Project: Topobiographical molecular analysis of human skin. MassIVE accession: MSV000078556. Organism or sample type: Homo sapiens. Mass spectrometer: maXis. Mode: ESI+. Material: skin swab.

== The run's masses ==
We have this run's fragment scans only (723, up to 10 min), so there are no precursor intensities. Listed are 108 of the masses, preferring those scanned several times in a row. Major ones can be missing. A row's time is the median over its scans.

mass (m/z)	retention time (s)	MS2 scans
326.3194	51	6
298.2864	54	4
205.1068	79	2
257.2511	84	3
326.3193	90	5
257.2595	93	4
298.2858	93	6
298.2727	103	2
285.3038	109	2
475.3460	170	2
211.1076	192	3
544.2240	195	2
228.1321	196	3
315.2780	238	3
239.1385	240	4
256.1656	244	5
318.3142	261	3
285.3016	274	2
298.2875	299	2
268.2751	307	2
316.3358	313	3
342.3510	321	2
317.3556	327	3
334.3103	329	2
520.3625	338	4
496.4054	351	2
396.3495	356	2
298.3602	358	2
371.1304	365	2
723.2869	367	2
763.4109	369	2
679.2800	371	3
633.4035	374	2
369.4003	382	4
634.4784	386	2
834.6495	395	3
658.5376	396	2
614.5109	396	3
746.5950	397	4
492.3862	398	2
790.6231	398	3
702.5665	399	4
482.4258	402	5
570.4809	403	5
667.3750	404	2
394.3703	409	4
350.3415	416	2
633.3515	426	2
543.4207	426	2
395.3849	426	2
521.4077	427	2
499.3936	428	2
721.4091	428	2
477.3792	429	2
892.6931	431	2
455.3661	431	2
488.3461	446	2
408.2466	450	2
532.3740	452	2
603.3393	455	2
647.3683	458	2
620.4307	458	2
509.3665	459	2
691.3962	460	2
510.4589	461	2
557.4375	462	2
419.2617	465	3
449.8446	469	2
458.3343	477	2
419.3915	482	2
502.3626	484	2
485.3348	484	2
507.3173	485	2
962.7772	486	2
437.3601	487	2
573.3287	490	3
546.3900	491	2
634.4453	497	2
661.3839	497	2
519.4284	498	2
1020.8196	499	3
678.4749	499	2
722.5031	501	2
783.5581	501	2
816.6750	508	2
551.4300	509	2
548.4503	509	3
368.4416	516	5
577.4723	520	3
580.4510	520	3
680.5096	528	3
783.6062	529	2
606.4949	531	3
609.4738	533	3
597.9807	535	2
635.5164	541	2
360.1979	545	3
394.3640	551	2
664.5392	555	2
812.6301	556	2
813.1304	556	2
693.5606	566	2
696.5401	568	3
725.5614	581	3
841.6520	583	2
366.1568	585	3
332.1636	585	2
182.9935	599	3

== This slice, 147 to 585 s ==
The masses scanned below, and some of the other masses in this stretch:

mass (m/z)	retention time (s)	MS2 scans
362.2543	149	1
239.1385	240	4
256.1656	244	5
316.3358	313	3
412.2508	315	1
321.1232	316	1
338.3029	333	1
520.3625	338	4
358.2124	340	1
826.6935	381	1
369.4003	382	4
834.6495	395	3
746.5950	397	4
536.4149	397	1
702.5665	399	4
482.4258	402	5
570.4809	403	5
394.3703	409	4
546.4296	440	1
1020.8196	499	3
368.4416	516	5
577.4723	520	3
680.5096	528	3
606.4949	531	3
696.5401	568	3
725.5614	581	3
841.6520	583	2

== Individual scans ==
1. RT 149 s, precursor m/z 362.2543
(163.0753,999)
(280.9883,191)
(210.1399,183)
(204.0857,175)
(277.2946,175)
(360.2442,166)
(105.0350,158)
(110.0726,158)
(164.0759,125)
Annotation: Likely formula C18H35NO6 ([M+H]+, ion C18H36NO6+). A better scan would help confirm this.

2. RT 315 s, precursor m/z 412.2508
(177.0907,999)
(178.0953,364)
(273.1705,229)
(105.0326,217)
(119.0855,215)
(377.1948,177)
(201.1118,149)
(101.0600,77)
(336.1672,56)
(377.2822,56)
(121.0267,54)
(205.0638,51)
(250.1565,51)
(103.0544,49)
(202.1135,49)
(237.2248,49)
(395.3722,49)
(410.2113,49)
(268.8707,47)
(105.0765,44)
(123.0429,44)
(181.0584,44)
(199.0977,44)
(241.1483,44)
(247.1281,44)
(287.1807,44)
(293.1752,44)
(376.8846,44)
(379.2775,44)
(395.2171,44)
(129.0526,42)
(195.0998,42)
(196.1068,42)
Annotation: Best ion formula, uncertain: C25H34NO4+.

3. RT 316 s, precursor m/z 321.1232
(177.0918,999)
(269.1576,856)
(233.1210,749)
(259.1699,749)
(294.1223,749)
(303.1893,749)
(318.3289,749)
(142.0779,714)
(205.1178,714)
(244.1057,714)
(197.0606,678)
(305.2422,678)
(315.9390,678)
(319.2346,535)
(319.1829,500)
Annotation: Fragment formulas: 197.0606 C13H9O2+, 177.0918 C11H13O2+. [M+H]+ of C19H16N2O3; best candidate, uncertain: N-[(5-methyl-2-furanyl)methylideneamino]-2-phenoxybenzamide, Cc1ccc(C=NNC(=O)c2ccccc2Oc2ccccc2)o1.

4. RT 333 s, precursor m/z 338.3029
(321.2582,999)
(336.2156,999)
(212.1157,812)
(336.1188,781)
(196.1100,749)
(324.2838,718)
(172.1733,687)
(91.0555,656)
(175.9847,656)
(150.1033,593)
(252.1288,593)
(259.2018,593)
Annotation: Best ion formula, uncertain: C19H41NNaO2+. Another ion of the same compound would help confirm this.

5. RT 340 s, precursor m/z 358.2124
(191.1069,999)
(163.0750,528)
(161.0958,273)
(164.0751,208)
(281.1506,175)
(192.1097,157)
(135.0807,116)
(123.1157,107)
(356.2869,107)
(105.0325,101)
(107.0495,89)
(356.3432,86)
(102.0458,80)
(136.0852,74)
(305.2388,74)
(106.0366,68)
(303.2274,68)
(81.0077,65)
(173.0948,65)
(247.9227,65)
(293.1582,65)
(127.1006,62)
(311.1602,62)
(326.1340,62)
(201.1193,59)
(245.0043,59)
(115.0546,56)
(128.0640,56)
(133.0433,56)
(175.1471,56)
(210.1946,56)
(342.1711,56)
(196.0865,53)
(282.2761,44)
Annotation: Best ion formula, uncertain: C20H28N3O3+.

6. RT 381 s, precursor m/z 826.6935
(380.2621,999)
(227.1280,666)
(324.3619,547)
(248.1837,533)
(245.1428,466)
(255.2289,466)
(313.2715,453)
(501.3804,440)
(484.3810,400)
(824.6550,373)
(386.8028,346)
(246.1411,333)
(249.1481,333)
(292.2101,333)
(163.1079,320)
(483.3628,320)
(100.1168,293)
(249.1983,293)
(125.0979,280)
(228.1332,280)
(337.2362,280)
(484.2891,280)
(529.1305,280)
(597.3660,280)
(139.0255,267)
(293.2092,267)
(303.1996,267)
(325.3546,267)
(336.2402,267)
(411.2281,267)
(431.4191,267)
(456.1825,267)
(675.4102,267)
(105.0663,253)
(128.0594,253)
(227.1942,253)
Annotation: Peaks explained: 324.3619 C22H46N+, 227.1280 C12H19O4+. Best ion formula, uncertain: C52H92NO6+.

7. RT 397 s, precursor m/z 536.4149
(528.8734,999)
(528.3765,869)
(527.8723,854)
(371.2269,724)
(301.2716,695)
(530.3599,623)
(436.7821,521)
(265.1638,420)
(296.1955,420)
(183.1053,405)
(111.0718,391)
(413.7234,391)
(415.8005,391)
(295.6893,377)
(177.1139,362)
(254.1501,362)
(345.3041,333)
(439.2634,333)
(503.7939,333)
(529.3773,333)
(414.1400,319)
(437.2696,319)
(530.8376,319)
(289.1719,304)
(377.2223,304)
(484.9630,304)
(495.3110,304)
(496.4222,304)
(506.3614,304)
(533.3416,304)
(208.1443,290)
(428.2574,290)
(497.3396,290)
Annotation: Best ion formula, uncertain: C28H58NO8+. Another ion of the same compound would help confirm this.

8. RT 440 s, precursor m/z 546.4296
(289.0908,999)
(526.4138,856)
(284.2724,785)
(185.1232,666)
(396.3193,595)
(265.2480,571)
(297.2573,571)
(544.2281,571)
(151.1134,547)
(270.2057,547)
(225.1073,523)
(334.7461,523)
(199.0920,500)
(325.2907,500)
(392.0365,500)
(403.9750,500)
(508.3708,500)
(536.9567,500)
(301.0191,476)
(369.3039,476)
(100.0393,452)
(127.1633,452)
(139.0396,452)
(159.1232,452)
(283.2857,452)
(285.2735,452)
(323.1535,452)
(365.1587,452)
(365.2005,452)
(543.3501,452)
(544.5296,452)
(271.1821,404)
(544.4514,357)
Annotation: Best ion formula, uncertain: C30H60NO7+. A better scan would help confirm this.

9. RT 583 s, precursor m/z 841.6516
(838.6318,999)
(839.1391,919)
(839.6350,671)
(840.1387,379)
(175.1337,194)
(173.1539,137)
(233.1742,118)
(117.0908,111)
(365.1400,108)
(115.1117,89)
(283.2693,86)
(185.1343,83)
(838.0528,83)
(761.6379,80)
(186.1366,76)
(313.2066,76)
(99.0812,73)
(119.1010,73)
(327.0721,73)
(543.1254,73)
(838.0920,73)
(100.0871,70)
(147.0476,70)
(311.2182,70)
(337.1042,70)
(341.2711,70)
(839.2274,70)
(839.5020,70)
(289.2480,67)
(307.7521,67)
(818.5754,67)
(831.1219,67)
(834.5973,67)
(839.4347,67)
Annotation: Fragments: 365.1400 C22H21O5+, 233.1742 C12H25O4+, 175.1337 C9H19O3+, 173.1539 C10H21O2+, 117.0908 C6H13O2+, 115.1117 C7H15O+. Best ion formula, uncertain: C52H89O8+.

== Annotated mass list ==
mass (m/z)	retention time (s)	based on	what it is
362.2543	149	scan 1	probably C18H35NO6 [M+H]+
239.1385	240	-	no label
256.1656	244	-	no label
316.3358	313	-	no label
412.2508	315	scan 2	tentatively C25H34NO4+
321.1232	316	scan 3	tentatively N-[(5-methyl-2-furanyl)methylideneamino]-2-phenoxybenzamide, C19H16N2O3 [M+H]+
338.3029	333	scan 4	tentatively C19H41NNaO2+
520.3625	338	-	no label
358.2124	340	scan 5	tentatively C20H28N3O3+
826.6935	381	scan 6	tentatively C52H92NO6+
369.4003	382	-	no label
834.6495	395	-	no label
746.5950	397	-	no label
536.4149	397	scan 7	tentatively C28H58NO8+
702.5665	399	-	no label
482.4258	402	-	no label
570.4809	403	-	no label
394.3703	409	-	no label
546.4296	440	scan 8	tentatively C30H60NO7+
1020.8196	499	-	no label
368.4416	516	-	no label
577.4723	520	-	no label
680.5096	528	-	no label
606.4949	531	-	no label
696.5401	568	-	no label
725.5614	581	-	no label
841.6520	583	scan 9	tentatively C52H89O8+